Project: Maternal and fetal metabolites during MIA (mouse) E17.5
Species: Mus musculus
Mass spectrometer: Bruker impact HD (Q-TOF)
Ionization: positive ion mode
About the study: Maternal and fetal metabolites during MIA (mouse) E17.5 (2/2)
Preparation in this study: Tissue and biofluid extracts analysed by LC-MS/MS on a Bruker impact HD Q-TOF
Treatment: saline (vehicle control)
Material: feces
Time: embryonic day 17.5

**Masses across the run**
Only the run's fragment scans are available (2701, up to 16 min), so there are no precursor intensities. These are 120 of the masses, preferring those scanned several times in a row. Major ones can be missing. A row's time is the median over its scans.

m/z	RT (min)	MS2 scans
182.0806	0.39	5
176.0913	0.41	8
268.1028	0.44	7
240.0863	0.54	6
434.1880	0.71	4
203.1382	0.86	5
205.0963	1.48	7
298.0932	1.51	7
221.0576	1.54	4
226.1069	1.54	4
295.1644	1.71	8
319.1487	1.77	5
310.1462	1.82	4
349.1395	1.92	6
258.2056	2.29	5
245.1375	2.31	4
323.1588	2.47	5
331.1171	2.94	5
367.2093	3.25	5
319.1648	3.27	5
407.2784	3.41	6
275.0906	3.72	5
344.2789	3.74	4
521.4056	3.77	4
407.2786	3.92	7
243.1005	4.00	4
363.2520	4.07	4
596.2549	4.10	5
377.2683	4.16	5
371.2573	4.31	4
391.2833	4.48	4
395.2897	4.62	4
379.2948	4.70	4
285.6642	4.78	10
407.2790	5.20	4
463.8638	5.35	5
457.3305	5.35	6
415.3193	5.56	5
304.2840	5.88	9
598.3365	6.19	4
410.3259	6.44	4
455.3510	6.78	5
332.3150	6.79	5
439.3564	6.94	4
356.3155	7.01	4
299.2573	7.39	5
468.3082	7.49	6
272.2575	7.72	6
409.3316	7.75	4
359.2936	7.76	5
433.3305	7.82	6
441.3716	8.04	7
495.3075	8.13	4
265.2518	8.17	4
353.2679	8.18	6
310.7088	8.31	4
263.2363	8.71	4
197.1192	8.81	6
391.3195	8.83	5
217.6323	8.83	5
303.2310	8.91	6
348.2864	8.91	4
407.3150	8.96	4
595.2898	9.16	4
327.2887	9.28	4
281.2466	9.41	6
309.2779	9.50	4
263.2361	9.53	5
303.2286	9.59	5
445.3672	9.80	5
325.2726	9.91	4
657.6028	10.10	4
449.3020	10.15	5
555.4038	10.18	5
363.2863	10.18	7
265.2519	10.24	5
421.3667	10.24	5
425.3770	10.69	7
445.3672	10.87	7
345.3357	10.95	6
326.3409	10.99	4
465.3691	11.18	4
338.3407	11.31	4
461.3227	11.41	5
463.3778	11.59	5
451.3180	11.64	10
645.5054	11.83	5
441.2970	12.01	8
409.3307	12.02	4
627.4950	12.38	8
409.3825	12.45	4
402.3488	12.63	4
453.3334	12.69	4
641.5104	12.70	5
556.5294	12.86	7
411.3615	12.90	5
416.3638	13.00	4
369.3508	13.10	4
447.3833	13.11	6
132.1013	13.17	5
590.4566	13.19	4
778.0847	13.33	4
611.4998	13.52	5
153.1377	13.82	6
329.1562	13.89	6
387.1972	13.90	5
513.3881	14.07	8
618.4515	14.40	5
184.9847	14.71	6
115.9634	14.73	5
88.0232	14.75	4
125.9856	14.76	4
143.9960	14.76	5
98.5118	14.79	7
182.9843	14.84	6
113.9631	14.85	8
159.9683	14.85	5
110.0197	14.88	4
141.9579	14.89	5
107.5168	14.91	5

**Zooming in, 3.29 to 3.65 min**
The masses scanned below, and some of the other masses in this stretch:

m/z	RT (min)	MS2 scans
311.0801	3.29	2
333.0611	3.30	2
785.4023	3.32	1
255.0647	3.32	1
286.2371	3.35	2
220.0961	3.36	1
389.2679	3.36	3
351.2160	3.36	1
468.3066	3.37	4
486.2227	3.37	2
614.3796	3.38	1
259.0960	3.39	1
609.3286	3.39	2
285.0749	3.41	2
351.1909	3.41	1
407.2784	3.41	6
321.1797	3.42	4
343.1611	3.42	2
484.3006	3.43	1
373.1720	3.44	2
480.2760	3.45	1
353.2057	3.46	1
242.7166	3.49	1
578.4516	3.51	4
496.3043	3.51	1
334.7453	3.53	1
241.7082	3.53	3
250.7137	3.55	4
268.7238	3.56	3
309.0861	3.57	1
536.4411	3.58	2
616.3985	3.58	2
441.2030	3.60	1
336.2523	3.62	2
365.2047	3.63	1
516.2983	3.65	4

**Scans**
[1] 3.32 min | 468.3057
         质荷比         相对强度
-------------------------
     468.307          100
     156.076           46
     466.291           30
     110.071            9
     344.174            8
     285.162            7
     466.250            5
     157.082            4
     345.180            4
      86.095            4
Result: The ion is C24H42N3O6+. (p = 0.92). Likely class: Carboxylic acids and derivatives.
Assigned peaks:
86.095: C5H12N+
110.071: C5H8N3+
156.076: C6H10N3O2+
468.307: precursor

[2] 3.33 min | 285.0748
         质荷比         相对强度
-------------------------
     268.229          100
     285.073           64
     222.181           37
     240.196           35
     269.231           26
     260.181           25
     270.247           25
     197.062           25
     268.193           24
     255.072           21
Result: Tentative composition C16H13O5+. This scan alone may not settle the call. Much of the strong signal is not assigned to this ion.

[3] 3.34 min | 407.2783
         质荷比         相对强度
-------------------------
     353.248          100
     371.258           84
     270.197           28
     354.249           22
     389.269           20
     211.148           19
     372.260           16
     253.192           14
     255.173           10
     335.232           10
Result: [M+H]+ of C24H38O5; a weak lead is 3-Dehydrocholic acid, CC(CCC(=O)O)C1CCC2C3C(O)CC4CC(=O)CCC4(C)C3CC(O)C12C or something close to it. (p = 0.51). Likely class: Steroids and steroid derivatives.
Assigned peaks:
211.148: C16H19+
270.197: C19H26O+•
353.248: C24H33O2+ (3 H2O lost)
371.258: C24H35O3+ (2 H2O lost)
389.269: C24H37O4+ (H2O lost)
Candidates for C24H38O5 [M+H]+, with the chance of each:
3-Dehydrocholic acid, CC(CCC(=O)O)C1CCC2C3C(O)CC4CC(=O)CCC4(C)C3CC(O)C12C: 0.12
not listed: 0.88

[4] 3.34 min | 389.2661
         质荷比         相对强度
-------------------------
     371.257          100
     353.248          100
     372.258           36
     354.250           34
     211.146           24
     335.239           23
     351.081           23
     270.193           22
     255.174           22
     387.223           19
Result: The ion is C24H37O4+.

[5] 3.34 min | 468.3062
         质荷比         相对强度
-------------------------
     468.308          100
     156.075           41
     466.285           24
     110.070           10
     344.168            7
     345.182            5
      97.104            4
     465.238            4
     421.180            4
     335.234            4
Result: The ion is C24H42N3O6+. This scan alone may not settle the call. (p = 0.90).
Assigned peaks:
110.070: C5H8N3+
156.075: C6H10N3O2+
468.308: precursor

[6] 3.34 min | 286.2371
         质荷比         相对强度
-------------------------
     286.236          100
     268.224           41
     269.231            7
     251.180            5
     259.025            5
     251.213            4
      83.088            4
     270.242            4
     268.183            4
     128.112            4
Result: The ion is C16H32NO3+.

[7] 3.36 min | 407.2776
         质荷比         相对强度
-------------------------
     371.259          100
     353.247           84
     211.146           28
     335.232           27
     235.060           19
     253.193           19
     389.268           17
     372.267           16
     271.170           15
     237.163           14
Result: C24H39O5+; most likely C24H38O5 as [M+H]+. No structure assigned. This scan alone may not settle the call. (p = 0.81).
Assigned peaks:
211.146: C16H19+
353.247: C24H33O2+ (3 H2O lost)
371.259: C24H35O3+ (2 H2O lost)
389.268: C24H37O4+ (H2O lost)
Candidates for C24H38O5 [M+H]+, with the chance of each:
3-alpha-7-beta-12-keto, CC(CCC(=O)O)C1CCC2C3C(O)CC4CC(O)CCC4(C)C3CC(=O)C12C: 0.06
7-Ketodeoxycholic acid, CC(CCC(=O)O)C1CCC2C3C(=O)CC4CC(O)CCC4(C)C3CC(O)C12C: 0.04
not listed: 0.90

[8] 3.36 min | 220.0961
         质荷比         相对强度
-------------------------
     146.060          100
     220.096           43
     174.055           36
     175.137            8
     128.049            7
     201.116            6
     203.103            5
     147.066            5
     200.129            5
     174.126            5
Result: The ion is C12H14NO3+. (p = 1.00).
Assigned peaks:
128.049: C9H6N+ (C3H8O3 lost)
146.060: C9H8NO+ (C3H6O2 lost)
174.055: C10H8NO2+ (C2H6O lost)
220.096: precursor

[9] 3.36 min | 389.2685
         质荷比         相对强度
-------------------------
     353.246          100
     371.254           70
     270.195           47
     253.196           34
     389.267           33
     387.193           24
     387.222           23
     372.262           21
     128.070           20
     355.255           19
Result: The ion is C24H37O4+. This scan alone may not settle the call.

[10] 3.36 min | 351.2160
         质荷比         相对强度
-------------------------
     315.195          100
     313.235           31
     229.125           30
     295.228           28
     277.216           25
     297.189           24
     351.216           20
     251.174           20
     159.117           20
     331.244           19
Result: C20H31O5+; most likely C20H30O5 as [M+H]+. No structure assigned.

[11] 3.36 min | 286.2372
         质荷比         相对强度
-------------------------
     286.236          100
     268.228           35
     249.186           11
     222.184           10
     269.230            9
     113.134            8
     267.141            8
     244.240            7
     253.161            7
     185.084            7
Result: C16H32NO3+; most likely C16H31NO3 as [M+H]+. No structure assigned.

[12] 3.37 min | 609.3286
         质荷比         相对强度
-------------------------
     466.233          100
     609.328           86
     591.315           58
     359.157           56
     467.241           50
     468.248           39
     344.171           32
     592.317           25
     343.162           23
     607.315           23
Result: C33H45N4O7+; most likely C33H44N4O7 as [M+H]+. No structure assigned. (p = 0.94). Likely class: Tetrapyrroles and derivatives.
Assigned peaks:
344.171: C19H24N2O4+•
467.241: C28H35O6+ (C5H10N4O lost)
468.248: C26H34N3O5+ (C7H11NO2 lost)
591.315: C33H43N4O6+ (H2O lost)
609.328: precursor

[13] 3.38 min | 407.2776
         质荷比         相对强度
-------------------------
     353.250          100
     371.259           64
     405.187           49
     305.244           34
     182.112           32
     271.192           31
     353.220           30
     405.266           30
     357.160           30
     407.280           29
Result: The ion is C24H39O5+. This scan alone may not settle the call. Much of the strong signal is not assigned to this ion.

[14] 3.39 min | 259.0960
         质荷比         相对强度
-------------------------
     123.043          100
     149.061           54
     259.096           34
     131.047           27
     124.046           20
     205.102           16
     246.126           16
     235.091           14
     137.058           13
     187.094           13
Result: C15H15O4+; most likely C15H14O4 as [M+H]+. No structure assigned.

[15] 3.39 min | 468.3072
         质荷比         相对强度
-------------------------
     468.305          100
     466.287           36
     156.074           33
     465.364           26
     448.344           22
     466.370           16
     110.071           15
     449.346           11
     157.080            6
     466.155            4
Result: Tentative composition C22H47NO7P+. This scan alone may not settle the call. Much of the strong signal is not assigned to this ion.

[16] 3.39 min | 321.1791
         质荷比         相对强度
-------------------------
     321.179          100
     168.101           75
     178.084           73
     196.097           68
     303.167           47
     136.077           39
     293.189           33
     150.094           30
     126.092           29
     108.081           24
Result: C17H25N2O4+; most likely C17H24N2O4 as [M+H]+. No structure assigned. (p = 0.87).
Assigned peaks:
108.081: C7H10N+
126.092: C7H12NO+ (C10H13NO3 lost)
168.101: C9H14NO2+ (C8H11NO2 lost)
178.084: C10H12NO2+ (C7H13NO2 lost)
196.097: C10H14NO3+ (C7H11NO lost)
303.167: C17H23N2O3+ (H2O lost)
321.179: precursor

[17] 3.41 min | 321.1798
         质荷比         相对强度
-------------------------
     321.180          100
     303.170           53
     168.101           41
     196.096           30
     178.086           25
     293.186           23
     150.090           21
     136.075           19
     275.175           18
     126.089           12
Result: C17H25N2O4+; most likely C17H24N2O4 as [M+H]+. No structure assigned. (p = 0.89).
Assigned peaks:
136.075: C8H10NO+ (C9H15NO3 lost)
150.090: C9H12NO+ (C8H13NO3 lost)
168.101: C9H14NO2+ (C8H11NO2 lost)
178.086: C10H12NO2+ (C7H13NO2 lost)
196.096: C10H14NO3+ (C7H11NO lost)
275.175: C16H23N2O2+ (CH2O2 lost)
293.186: C16H25N2O3+ (CO lost)
303.170: C17H23N2O3+ (H2O lost)
321.180: precursor

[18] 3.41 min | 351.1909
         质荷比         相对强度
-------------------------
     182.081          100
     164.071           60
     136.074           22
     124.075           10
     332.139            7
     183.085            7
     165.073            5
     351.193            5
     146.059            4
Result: Tentative composition C18H27N2O5+. This scan alone may not settle the call. (p = 0.79).
Assigned peaks:
124.075: C7H10NO+
136.074: C8H10NO+
146.059: C9H8NO+
182.081: C9H12NO3+ (C9H15NO2 lost)
351.193: precursor

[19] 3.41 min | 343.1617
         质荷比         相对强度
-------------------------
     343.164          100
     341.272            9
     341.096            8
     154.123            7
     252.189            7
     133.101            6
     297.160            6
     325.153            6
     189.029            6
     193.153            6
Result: Comes out with scan 16, and together they fit one molecule, C17H24N2O4, as [M+H]+ there and [M+Na]+ here. That would make the ion C17H24N2NaO4+.

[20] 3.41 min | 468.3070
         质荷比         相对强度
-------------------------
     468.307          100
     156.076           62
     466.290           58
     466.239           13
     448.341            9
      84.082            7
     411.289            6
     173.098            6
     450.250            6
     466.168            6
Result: The ion is C22H47NO7P+. This scan alone may not settle the call.

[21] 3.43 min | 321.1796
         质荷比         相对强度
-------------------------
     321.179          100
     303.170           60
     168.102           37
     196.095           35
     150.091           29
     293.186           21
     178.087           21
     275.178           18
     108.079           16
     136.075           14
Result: C17H25N2O4+; most likely C17H24N2O4 as [M+H]+. No structure assigned. (p = 0.89).
Assigned peaks:
136.075: C8H10NO+ (C9H15NO3 lost)
150.091: C9H12NO+ (C8H13NO3 lost)
168.102: C9H14NO2+ (C8H11NO2 lost)
178.087: C10H12NO2+ (C7H13NO2 lost)
196.095: C10H14NO3+ (C7H11NO lost)
293.186: C16H25N2O3+ (CO lost)
303.170: C17H23N2O3+ (H2O lost)
321.179: precursor

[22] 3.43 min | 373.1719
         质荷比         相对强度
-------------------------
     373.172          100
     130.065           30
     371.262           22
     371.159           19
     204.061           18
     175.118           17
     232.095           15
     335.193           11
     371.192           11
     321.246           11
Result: Tentative composition C18H26N2NaO5+. This ion alone may not settle the call.

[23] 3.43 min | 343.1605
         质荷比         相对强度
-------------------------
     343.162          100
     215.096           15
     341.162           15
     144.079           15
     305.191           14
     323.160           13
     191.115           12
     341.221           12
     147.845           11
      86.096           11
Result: Appears at about the same time as scan 16, and together they fit one molecule, C17H24N2O4, as [M+H]+ there and [M+Na]+ here. So this ion is probably C17H24N2NaO4+.

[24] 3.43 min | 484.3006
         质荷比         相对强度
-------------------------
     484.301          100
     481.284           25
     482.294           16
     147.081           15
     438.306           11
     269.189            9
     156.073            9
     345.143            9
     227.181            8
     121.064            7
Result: Formula: undetermined. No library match.

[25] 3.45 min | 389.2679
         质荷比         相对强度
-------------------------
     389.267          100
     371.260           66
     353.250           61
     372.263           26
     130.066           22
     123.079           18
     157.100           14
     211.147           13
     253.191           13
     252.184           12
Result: The ion is C24H37O4+.

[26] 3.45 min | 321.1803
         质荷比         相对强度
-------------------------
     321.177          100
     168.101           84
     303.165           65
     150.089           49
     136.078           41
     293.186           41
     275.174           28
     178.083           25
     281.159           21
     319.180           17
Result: Losses from the precursor: CH2O2 to 275.174. Formula: undetermined. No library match.

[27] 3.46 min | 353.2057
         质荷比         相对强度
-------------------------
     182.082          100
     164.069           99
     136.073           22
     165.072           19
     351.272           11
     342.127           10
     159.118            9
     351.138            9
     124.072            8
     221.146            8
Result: Tentative composition C18H29N2O5+. (p = 0.58).
Assigned peaks:
164.069: C9H10NO2+ (C9H19NO3 lost)
182.082: C12H10N2+•
Candidates for C18H28N2O5 [M+H]+, with the chance of each:
CC(C)(C)OC(=O)NC(C=CC(=O)OC1CCC1)CC1CCNC1=O: 0.18
Cc1cc(C)n(C)c(=O)c1C(=O)N(CC(C)C)C1COCC(O)C1O: 0.04
not listed: 0.78

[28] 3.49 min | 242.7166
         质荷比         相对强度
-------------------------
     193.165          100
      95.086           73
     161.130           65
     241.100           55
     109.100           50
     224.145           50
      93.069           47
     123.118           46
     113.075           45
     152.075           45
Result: Formula: undetermined. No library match.

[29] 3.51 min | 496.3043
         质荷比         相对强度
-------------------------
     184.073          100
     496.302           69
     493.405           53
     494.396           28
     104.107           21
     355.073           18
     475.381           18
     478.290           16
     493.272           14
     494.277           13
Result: C23H47NO8P+; most likely C23H46NO8P as [M+H]+. No structure assigned.

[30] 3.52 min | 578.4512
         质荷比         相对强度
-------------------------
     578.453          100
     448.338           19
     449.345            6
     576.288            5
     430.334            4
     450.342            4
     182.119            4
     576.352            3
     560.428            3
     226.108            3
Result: Tentative composition C33H60N3O5+. (p = 0.60).
Assigned peaks:
226.108: C11H16NO4+
430.334: C30H42N2+•
448.338: C27H46NO4+ (C6H14N2O lost)
449.345: C27H47NO4+•
578.453: precursor
Candidates for C33H59N3O5 [M+H]+, with the chance of each:
CC(=O)NCCCCNCCCNC(=O)CCC(C)C1CCC2C3C(O)C(O)C4CC(O)CCC4(C)C3CCC12C: 0.18
not listed: 0.82

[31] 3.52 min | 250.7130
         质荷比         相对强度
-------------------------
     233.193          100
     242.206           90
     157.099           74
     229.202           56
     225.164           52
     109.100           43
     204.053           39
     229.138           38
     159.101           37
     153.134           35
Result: Formula: undetermined. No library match.

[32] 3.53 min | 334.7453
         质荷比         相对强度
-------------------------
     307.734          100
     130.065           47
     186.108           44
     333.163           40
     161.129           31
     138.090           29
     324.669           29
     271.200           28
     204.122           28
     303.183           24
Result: Losses from the precursor: HCN to 307.734. Small ions: 130.065 C9H8N+. Formula: undetermined. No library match.

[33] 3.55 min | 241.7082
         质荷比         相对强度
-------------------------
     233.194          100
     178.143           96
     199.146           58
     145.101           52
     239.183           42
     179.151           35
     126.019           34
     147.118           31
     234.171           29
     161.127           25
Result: Formula: undetermined. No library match.

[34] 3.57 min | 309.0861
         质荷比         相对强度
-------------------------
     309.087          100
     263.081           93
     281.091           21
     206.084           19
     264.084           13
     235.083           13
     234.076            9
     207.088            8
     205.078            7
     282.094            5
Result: Tentatively Flazin, O=C(O)c1cc2c([nH]c3ccccc32)c(-c2ccc(CO)o2)n1 (C17H12N2O4, [M+H]+). (p = 0.50). Likely class: Harmala alkaloids.
Assigned peaks:
206.084: C14H10N2+•
263.081: C16H11N2O2+ (CH2O2 lost)
281.091: C16H13N2O3+ (CO lost)
309.087: precursor
Candidates for C17H12N2O4 [M+H]+, with the chance of each:
Flazin, O=C(O)c1cc2c([nH]c3ccccc32)c(-c2ccc(CO)o2)n1: 0.50
not listed: 0.50

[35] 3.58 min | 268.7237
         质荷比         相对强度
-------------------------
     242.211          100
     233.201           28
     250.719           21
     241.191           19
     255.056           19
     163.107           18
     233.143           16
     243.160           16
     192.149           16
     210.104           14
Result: Formula: undetermined. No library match.

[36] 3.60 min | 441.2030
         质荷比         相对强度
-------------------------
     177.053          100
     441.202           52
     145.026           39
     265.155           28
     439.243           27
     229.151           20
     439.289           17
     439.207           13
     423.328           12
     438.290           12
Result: [M+H]+ of C24H28N2O6; probably Diferuloyl putrescine, COc1cc(C=CC(=O)NCCCCNC(=O)C=Cc2ccc(O)c(OC)c2)ccc1O or a near isomer. (p = 0.75).
Assigned peaks:
177.053: C10H9O3+
265.155: C14H21N2O3+ (C10H8O3 lost)
441.202: precursor
Candidates for C24H28N2O6 [M+H]+, with the chance of each:
Diferuloyl putrescine, COc1cc(C=CC(=O)NCCCCNC(=O)C=Cc2ccc(O)c(OC)c2)ccc1O: 0.43
not listed: 0.57

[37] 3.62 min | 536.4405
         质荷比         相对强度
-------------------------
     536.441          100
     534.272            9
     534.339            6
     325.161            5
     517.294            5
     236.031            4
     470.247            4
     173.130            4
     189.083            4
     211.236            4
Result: Tentative composition C31H58N3O4+. This scan alone may not settle the call.

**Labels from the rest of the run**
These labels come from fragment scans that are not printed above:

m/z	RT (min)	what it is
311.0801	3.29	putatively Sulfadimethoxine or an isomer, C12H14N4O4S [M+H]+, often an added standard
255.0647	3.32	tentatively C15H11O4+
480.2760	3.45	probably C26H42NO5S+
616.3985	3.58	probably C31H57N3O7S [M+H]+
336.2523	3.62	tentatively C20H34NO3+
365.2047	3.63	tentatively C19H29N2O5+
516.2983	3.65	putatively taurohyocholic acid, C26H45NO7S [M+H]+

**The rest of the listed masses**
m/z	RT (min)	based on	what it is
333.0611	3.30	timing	probably [M+Na]+ of the molecule that gives 311.0801 (putatively Sulfadimethoxine or an isomer), often an added standard
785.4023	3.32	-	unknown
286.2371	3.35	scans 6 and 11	probably C16H31NO3 [M+H]+
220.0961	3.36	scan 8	C12H14NO3+
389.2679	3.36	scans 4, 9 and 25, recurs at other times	probably C24H37O4+ (perhaps background, or a peak's tail)
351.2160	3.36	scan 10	probably C20H30O5 [M+H]+
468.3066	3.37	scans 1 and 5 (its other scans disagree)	C24H42N3O6+
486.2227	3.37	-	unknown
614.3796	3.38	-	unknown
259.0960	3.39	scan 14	probably C15H14O4 [M+H]+
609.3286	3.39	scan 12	probably C33H44N4O7 [M+H]+
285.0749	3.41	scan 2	tentatively C16H13O5+ (the spectrum may be mixed)
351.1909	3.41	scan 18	tentatively C18H27N2O5+
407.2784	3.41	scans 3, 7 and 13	tentatively 3-Dehydrocholic acid or an isomer, C24H38O5 [M+H]+
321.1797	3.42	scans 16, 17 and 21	probably C17H24N2O4 [M+H]+
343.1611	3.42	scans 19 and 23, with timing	probably [M+Na]+ of the molecule that gives 321.1797 (C17H24N2O4)
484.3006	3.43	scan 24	unknown
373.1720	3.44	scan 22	tentatively C18H26N2NaO5+
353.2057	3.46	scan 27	tentatively C18H29N2O5+
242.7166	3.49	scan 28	unknown
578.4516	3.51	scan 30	tentatively C33H60N3O5+
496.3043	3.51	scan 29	probably C23H46NO8P [M+H]+
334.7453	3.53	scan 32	unknown
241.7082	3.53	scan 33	unknown
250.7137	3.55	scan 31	unknown
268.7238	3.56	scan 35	unknown
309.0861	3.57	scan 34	tentatively Flazin, C17H12N2O4 [M+H]+
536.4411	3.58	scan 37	tentatively C31H58N3O4+
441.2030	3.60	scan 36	likely Diferuloyl putrescine or an isomer, C24H28N2O6 [M+H]+

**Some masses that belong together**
- At 3.29 min, 2 masses probably come from one molecule, putatively Sulfadimethoxine or an isomer (C12H14N4O4S), often an added standard: 311.0801 [M+H]+ and 333.0611 [M+Na]+.
- At 3.42 min, 2 masses probably come from one molecule, C17H24N2O4: 321.1797 [M+H]+ and 343.1611 [M+Na]+.